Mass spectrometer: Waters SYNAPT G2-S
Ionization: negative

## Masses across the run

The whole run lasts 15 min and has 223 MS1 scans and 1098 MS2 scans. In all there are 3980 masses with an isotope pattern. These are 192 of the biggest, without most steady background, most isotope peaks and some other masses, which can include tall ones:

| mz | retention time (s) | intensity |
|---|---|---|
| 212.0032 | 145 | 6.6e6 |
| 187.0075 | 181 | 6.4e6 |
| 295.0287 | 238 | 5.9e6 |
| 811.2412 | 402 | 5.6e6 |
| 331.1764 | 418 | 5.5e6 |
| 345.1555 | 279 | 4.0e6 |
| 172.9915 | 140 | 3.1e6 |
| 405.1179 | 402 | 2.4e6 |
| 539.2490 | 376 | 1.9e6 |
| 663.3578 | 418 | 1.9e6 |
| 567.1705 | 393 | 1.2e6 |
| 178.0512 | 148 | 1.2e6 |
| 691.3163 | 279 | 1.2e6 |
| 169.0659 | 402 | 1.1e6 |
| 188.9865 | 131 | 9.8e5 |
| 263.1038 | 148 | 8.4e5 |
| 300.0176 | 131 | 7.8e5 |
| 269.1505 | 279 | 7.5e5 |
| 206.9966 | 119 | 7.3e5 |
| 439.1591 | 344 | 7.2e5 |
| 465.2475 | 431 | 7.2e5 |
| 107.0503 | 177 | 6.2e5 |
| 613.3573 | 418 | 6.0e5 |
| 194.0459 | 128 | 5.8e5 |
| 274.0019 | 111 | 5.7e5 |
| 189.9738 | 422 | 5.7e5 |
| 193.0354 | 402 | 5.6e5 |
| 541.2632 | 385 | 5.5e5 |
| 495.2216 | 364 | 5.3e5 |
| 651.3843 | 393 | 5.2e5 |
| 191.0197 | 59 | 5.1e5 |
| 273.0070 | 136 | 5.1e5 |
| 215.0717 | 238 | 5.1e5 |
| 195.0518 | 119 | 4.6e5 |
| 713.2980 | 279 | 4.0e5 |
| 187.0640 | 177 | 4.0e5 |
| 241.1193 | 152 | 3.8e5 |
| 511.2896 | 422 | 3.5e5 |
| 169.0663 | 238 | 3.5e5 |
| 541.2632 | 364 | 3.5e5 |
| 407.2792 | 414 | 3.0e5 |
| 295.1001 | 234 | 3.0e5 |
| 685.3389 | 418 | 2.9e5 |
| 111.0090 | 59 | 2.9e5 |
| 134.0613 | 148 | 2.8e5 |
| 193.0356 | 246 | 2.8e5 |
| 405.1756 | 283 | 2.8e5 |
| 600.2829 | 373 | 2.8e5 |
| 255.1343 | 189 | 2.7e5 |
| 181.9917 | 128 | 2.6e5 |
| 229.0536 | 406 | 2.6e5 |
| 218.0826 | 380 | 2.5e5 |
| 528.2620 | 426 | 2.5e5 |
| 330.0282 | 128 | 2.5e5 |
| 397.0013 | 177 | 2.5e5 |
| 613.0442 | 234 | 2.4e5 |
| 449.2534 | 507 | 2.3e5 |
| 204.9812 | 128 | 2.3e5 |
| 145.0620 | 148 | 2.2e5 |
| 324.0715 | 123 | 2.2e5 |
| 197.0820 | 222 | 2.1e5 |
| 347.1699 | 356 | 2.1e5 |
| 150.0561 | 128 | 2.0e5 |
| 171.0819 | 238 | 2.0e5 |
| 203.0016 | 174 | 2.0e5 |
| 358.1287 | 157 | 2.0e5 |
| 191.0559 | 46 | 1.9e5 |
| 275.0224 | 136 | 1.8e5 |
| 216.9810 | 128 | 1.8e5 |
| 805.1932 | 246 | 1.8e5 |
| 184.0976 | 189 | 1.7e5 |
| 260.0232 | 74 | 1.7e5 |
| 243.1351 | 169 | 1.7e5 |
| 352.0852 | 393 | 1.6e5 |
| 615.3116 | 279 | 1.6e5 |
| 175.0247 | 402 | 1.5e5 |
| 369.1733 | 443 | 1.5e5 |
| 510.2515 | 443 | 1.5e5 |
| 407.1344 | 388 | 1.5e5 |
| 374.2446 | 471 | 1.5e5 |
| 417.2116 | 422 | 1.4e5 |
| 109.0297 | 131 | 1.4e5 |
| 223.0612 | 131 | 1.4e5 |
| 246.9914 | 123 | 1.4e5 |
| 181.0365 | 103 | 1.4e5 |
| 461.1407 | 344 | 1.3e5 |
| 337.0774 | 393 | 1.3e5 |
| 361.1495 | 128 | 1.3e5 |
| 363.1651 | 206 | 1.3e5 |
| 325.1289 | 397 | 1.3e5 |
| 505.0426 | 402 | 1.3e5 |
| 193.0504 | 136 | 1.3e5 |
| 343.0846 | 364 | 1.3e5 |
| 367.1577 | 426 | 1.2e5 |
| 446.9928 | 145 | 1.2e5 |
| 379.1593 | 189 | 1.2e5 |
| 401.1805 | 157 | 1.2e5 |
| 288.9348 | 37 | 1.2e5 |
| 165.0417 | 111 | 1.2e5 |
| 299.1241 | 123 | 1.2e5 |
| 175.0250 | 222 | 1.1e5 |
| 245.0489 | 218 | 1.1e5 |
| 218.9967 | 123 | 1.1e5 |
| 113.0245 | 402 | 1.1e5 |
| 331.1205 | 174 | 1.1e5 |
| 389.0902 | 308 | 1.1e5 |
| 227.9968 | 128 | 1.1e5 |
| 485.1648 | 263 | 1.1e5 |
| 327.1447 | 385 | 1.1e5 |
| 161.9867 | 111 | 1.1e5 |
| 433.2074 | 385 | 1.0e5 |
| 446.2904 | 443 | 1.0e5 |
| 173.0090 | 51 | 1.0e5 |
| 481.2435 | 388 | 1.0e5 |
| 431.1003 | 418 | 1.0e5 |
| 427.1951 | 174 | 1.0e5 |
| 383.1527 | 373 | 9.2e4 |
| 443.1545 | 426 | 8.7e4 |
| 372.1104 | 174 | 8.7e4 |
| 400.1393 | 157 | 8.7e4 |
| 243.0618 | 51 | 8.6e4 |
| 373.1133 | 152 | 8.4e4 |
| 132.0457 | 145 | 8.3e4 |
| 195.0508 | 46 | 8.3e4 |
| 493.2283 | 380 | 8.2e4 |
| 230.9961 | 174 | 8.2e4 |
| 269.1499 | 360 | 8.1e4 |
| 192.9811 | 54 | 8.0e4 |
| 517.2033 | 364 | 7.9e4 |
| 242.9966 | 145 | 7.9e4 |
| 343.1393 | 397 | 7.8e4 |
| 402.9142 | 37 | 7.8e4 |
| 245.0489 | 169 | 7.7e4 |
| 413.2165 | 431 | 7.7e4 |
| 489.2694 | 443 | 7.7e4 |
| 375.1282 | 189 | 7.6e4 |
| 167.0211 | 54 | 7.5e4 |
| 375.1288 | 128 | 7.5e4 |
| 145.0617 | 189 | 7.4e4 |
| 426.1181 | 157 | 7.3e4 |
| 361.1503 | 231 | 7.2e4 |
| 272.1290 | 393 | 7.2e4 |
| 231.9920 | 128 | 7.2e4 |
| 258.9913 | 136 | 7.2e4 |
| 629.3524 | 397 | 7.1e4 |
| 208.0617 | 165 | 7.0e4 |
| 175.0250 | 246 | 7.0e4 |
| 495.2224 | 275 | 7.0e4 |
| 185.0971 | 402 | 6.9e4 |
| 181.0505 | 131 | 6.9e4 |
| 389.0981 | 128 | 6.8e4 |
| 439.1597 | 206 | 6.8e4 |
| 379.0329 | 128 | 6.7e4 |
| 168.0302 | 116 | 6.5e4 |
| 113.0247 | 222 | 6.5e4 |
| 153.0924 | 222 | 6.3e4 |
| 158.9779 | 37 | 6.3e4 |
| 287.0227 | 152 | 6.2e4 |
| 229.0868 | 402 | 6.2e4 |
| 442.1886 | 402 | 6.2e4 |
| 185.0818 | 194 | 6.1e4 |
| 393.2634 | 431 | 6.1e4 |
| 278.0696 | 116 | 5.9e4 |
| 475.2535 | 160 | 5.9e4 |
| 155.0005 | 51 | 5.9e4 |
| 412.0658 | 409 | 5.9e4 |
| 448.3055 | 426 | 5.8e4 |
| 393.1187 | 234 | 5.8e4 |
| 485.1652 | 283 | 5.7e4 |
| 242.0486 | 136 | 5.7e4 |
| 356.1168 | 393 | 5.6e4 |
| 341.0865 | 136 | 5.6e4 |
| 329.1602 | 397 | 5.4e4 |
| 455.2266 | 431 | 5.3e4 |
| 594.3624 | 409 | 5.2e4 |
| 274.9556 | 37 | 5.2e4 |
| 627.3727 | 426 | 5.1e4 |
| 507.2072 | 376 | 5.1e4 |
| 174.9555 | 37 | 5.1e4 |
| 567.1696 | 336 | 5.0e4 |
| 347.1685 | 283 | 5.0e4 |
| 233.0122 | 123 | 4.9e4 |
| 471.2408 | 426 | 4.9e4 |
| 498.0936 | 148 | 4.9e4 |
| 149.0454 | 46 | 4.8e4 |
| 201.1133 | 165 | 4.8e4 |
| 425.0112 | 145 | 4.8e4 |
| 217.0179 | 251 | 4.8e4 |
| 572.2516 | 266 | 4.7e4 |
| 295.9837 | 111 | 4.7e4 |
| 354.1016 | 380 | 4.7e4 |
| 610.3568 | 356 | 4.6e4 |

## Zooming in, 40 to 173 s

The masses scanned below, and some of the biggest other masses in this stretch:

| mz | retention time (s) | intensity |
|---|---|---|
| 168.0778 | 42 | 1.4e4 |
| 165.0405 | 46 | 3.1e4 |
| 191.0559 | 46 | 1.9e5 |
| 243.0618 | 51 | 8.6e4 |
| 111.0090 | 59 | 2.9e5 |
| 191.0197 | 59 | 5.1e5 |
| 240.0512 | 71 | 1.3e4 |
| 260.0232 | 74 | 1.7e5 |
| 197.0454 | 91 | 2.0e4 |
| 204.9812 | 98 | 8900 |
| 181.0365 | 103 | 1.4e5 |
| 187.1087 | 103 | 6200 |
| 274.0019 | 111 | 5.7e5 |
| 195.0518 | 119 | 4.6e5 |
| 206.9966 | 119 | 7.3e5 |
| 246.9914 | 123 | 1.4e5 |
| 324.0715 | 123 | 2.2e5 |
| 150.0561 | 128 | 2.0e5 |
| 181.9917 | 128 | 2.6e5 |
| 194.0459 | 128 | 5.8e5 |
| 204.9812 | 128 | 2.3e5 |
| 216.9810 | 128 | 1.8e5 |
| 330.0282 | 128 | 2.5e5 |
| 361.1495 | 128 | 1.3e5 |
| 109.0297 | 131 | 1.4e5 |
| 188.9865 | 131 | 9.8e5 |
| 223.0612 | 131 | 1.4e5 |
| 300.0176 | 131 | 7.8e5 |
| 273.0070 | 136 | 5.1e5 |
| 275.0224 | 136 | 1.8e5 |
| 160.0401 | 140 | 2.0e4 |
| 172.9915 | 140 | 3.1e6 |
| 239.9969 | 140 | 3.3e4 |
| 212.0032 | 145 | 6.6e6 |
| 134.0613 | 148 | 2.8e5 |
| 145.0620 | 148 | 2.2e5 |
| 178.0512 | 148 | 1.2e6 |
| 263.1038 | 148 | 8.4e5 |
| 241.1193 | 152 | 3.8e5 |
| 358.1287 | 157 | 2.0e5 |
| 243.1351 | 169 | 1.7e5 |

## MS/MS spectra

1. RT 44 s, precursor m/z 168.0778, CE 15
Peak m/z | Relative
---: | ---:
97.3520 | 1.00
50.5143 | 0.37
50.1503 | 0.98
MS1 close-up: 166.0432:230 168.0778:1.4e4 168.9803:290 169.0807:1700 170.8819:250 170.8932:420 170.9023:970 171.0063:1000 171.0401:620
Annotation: Composition C7H10N3O2-; not identified further. A better scan would help confirm this. Much of the strong signal is not assigned to this ion.

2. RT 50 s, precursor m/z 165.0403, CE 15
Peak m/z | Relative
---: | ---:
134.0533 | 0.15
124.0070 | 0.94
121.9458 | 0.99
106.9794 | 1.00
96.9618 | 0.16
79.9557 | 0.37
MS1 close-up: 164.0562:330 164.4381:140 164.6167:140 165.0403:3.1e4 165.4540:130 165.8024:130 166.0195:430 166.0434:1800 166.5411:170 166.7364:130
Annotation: Composition C5H9O6-; not identified further. A better scan would help confirm this. Much of the strong signal is not assigned to this ion.

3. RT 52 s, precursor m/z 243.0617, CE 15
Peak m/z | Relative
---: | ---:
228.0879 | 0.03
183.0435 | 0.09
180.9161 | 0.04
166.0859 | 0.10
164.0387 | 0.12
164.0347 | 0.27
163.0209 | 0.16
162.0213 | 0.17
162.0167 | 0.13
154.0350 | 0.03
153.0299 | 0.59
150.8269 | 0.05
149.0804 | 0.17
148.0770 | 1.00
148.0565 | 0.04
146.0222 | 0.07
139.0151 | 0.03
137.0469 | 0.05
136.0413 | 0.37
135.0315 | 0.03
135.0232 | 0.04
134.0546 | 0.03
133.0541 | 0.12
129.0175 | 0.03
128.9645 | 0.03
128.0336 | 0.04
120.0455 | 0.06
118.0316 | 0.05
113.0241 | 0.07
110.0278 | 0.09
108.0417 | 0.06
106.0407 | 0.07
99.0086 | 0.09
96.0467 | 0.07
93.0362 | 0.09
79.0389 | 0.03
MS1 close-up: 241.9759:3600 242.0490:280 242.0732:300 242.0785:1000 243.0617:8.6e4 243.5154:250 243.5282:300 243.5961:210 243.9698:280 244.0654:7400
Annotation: Composition C9H11N2O6-; not identified further. A better scan would help confirm this. Much of the strong signal is not assigned to this ion.

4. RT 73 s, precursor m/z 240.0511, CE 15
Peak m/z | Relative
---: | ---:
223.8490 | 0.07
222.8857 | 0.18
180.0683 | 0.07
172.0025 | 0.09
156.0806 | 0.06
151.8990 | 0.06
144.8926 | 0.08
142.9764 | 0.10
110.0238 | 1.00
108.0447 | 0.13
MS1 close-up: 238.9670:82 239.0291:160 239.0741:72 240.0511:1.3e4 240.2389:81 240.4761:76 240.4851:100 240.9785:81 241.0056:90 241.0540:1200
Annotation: Best ion formula, uncertain: C10H10NO6-.
Chance of each structure for C10H11NO6 [M-H]-:
0.14 Enaminomycin B, CC(=O)CC1(O)C(=N)C(C(=O)O)=C(O)C2OC21
0.86 something else
Assigned peaks:
m/z 108.0447 C6H6NO-
m/z 110.0238 C5H4NO2-

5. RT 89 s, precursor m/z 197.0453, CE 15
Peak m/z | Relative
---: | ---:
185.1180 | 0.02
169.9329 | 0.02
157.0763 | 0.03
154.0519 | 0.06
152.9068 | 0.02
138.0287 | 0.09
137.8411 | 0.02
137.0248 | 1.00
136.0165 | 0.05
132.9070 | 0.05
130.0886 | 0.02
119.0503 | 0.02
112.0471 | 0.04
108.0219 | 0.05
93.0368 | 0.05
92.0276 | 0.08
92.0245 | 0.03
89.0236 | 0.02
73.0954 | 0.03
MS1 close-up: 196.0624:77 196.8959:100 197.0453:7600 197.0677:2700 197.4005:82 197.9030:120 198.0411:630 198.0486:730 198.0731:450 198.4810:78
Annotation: Composition C9H9O5-; not identified further. A better scan would help confirm this.
Assigned peaks:
m/z 137.0248 C7H5O3-

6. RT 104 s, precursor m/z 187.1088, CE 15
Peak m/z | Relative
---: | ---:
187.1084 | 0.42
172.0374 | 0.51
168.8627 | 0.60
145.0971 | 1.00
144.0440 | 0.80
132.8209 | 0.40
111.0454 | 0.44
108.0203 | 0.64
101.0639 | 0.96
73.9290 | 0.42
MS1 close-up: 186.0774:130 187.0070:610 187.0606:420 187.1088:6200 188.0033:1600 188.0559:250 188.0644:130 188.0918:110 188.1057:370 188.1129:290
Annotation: Best ion formula, uncertain: C8H15N2O3-. Much of the strong signal is not assigned to this ion.

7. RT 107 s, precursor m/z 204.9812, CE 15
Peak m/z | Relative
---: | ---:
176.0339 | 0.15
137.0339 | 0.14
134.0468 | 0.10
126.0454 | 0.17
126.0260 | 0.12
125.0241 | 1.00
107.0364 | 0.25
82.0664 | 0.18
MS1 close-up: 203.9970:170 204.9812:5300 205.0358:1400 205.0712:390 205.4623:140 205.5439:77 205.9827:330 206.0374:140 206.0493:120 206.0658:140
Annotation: Best ion formula, uncertain: C6H5O6S-. Much of the strong signal is not assigned to this ion.

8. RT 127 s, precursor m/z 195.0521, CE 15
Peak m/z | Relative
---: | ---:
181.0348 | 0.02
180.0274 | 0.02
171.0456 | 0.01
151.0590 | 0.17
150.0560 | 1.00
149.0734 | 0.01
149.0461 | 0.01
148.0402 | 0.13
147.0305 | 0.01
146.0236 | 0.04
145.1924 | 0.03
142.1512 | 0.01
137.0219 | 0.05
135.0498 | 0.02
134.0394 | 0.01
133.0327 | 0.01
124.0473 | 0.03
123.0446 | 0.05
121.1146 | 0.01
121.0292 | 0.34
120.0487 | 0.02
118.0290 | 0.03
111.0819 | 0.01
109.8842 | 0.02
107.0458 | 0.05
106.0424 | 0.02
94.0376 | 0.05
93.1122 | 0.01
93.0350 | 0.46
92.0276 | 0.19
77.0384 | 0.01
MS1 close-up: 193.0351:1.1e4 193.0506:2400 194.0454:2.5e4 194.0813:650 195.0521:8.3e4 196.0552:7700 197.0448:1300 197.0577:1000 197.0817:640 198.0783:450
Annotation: Ion C7H7N4O3-, likely [M-H]- of C7H8N4O3; structure open. A better scan would help confirm this.
Chance of each structure for C7H8N4O3 [M-H]-:
0.05 Cn1c(=O)n(C)c2c(=O)[nH]c(=O)[nH]c21
0.03 1,7-dimethyluric acid, Cn1c(=O)[nH]c2[nH]c(=O)n(C)c2c1=O
0.03 1,3-dimethyluric acid, Cn1c(=O)c2[nH]c(=O)[nH]c2n(C)c1=O
0.89 something else

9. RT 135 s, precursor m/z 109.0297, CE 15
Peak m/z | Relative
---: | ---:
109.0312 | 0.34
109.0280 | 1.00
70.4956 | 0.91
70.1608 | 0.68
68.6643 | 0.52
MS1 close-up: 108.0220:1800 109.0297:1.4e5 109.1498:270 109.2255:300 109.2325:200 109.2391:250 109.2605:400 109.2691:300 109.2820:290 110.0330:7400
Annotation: Composition C6H5O2-; not identified further. May be an in-source fragment.

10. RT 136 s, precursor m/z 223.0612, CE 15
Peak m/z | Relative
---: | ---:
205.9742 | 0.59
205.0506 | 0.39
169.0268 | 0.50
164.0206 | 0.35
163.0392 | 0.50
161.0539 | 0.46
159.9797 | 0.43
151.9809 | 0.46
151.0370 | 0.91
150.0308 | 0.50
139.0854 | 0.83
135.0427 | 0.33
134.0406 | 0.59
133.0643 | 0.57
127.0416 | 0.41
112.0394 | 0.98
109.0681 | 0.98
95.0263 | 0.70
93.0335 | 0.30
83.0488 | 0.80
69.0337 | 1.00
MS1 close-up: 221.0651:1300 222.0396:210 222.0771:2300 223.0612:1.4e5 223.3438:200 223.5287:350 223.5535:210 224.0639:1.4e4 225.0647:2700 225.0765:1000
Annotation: Best ion formula, uncertain: C11H11O5-. Much of the strong signal is not assigned to this ion.

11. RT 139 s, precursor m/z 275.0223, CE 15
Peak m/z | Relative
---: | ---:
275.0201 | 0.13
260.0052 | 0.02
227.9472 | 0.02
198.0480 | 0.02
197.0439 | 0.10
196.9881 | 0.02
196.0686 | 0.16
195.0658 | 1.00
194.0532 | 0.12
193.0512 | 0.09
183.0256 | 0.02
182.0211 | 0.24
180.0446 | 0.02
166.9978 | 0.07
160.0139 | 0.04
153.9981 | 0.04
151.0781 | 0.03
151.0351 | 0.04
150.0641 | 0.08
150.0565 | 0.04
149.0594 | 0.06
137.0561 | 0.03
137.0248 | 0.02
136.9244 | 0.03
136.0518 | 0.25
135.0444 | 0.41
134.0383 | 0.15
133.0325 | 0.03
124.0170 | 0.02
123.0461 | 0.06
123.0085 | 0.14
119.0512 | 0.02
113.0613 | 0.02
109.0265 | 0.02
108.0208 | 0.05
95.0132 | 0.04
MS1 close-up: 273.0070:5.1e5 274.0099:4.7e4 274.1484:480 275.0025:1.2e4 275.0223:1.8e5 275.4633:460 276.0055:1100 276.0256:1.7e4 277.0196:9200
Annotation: [M-H]- of C10H12O7S; a weak lead is Dihydro-ferulic acid sulfate, COc1cc(CCC(=O)O)ccc1OS(=O)(=O)O or something close to it. Likely class: Phenylpropanoic acids.
Chance of each structure for C10H12O7S [M-H]-:
0.23 Dihydro-ferulic acid sulfate, COc1cc(CCC(=O)O)ccc1OS(=O)(=O)O
0.09 COc1ccc(CCC(=O)O)cc1OS(=O)(=O)O
0.68 something else
Assigned peaks:
m/z 95.0132 C5H3O2-
m/z 123.0461 C7H7O2-
m/z 135.0444 C8H7O2-
m/z 193.0512 C10H9O4-
m/z 195.0658 C10H11O4-
m/z 275.0201 C10H11O7S- precursor

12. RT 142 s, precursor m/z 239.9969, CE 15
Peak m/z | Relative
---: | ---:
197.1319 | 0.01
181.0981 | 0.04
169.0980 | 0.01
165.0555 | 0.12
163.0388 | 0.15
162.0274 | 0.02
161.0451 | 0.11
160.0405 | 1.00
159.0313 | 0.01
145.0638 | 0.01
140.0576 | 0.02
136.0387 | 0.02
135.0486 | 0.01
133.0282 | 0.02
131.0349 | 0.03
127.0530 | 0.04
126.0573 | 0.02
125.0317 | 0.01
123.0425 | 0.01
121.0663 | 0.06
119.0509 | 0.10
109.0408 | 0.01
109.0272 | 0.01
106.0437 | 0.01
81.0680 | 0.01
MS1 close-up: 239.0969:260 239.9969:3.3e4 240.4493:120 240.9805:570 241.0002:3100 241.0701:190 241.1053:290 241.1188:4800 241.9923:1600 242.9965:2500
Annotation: Tentative formulas, best first: C9H6NO5S- 0.25. Precursor loses SO3 to 160.0405.

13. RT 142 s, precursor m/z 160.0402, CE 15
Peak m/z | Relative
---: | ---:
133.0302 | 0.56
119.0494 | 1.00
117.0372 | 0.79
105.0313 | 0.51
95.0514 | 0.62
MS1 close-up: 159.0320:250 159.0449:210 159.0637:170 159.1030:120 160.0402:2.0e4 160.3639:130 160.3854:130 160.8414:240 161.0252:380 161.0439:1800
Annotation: Ion C9H6NO2-, likely [M-H]- of C9H7NO2; structure open. Much of the strong signal is not assigned to this ion.

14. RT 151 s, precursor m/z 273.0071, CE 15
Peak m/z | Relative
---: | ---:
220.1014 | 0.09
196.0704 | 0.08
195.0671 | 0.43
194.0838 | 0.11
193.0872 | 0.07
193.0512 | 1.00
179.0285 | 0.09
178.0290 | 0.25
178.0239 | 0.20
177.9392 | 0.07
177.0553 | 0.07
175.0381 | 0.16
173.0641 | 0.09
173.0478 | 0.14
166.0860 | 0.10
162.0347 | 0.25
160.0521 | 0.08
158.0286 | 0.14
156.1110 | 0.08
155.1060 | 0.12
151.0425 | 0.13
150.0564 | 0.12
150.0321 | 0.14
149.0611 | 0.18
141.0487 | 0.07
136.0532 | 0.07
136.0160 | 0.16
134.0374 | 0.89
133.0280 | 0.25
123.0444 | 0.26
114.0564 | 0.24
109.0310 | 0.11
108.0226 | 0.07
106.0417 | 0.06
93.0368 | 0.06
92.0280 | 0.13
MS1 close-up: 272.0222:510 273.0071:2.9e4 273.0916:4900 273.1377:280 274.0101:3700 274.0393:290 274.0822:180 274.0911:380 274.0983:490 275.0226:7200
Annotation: Ion C10H9O7S-, likely [M-H]- of C10H10O7S; structure open.
Chance of each structure for C10H10O7S [M-H]-:
0.38 ferulic acid 4-sulfate, COc1cc(C=CC(=O)O)ccc1OS(=O)(=O)O
0.11 Isoferulic acid 3-sulfate, COc1ccc(C=CC(=O)O)cc1OS(=O)(=O)O
0.07 methyl 3-(4-hydroxy-3-sulfooxyphenyl)prop-2-enoate, COC(=O)C=Cc1ccc(O)c(OS(=O)(=O)O)c1
0.05 methyl 3-(3-hydroxy-4-sulfooxyphenyl)prop-2-enoate, COC(=O)C=Cc1ccc(OS(=O)(=O)O)c(O)c1
0.39 something else
Assigned peaks:
m/z 109.0310 C6H5O2-
m/z 123.0444 C7H7O2-
m/z 149.0611 C9H9O2-
m/z 177.0553 C10H9O3-
m/z 193.0512 C10H9O4-

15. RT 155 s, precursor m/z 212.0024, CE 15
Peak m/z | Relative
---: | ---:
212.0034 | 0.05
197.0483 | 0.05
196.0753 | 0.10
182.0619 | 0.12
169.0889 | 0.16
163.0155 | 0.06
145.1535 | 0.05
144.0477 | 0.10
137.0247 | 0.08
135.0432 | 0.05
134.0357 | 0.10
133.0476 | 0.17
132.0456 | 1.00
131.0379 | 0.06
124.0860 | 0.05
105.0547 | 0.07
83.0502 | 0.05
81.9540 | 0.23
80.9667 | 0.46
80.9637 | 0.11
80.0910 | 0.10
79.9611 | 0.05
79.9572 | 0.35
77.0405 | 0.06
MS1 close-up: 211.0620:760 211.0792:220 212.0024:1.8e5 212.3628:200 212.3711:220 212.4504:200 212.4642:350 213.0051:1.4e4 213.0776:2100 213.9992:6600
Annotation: [M-H]- of C8H7NO4S; a weak lead is Indoxyl sulfate, O=S(=O)(O)Oc1c[nH]c2ccccc12 or something close to it.
Chance of each structure for C8H7NO4S [M-H]-:
0.44 Indoxyl sulfate, O=S(=O)(O)Oc1c[nH]c2ccccc12
0.56 something else
Assigned peaks:
m/z 77.0405 C6H5-
m/z 132.0456 C8H6NO-
m/z 137.0247 C7H5O3-
m/z 212.0034 C8H6NO4S- precursor

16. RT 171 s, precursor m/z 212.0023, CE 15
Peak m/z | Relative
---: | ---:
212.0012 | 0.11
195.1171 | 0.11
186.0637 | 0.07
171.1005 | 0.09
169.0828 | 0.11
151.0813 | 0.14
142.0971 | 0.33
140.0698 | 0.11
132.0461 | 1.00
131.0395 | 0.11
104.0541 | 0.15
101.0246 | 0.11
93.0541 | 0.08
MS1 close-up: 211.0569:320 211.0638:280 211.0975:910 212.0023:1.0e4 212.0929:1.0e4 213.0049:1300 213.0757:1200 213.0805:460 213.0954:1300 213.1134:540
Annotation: Ion C8H6NO4S-, likely [M-H]- of C8H7NO4S; structure open. The spectrum may be mixed.

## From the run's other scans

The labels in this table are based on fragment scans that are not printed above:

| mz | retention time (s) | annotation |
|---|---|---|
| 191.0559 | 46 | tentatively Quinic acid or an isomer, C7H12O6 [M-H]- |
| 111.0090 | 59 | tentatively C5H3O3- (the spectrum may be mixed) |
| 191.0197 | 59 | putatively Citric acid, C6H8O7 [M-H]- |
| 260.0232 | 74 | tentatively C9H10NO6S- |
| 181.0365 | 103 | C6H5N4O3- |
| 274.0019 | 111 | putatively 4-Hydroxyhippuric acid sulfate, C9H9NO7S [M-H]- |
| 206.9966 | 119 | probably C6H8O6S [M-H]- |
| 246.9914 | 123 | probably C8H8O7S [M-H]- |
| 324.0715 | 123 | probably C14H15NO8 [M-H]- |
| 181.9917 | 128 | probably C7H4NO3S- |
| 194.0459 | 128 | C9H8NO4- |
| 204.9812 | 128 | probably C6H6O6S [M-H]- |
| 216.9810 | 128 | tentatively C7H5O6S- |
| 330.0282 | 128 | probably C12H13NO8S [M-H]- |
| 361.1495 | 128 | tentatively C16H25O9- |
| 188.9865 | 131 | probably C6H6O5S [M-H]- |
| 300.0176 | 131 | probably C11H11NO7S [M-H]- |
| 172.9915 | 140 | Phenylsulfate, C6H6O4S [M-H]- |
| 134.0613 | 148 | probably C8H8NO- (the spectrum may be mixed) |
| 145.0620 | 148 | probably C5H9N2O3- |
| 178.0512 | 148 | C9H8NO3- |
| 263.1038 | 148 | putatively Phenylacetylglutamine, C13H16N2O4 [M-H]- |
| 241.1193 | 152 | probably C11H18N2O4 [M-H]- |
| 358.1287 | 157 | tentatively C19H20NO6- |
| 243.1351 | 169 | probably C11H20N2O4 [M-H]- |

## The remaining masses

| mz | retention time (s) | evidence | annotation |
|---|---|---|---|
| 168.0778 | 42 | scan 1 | probably C7H10N3O2- (the spectrum may be mixed) |
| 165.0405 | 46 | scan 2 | probably C5H9O6- (the spectrum may be mixed) |
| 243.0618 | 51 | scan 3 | probably C9H11N2O6- (the spectrum may be mixed) |
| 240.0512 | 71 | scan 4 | tentatively C10H10NO6- |
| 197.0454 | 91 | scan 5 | probably C9H9O5- |
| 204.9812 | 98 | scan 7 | tentatively C6H5O6S- (the spectrum may be mixed) |
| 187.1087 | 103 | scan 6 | tentatively C8H15N2O3- (the spectrum may be mixed) |
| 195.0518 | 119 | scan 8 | probably C7H8N4O3 [M-H]- |
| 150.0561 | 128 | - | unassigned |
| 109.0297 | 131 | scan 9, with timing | C6H5O2-, probably an in-source fragment of the molecule that gives 273.0070 (C10H10O7S) |
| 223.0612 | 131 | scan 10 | tentatively C11H11O5- (the spectrum may be mixed) |
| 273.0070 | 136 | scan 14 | probably C10H10O7S [M-H]- |
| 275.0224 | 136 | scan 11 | tentatively Dihydro-ferulic acid sulfate or an isomer, C10H12O7S [M-H]- |
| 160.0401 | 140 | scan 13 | probably C9H7NO2 [M-H]- (the spectrum may be mixed) |
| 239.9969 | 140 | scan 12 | unassigned |
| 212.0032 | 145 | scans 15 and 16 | tentatively Indoxyl sulfate or an isomer, C8H7NO4S [M-H]- |

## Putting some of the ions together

- At 136 s, 2 masses probably come from one molecule, C10H10O7S: 273.0070 [M-H]- and 109.0297 fragment.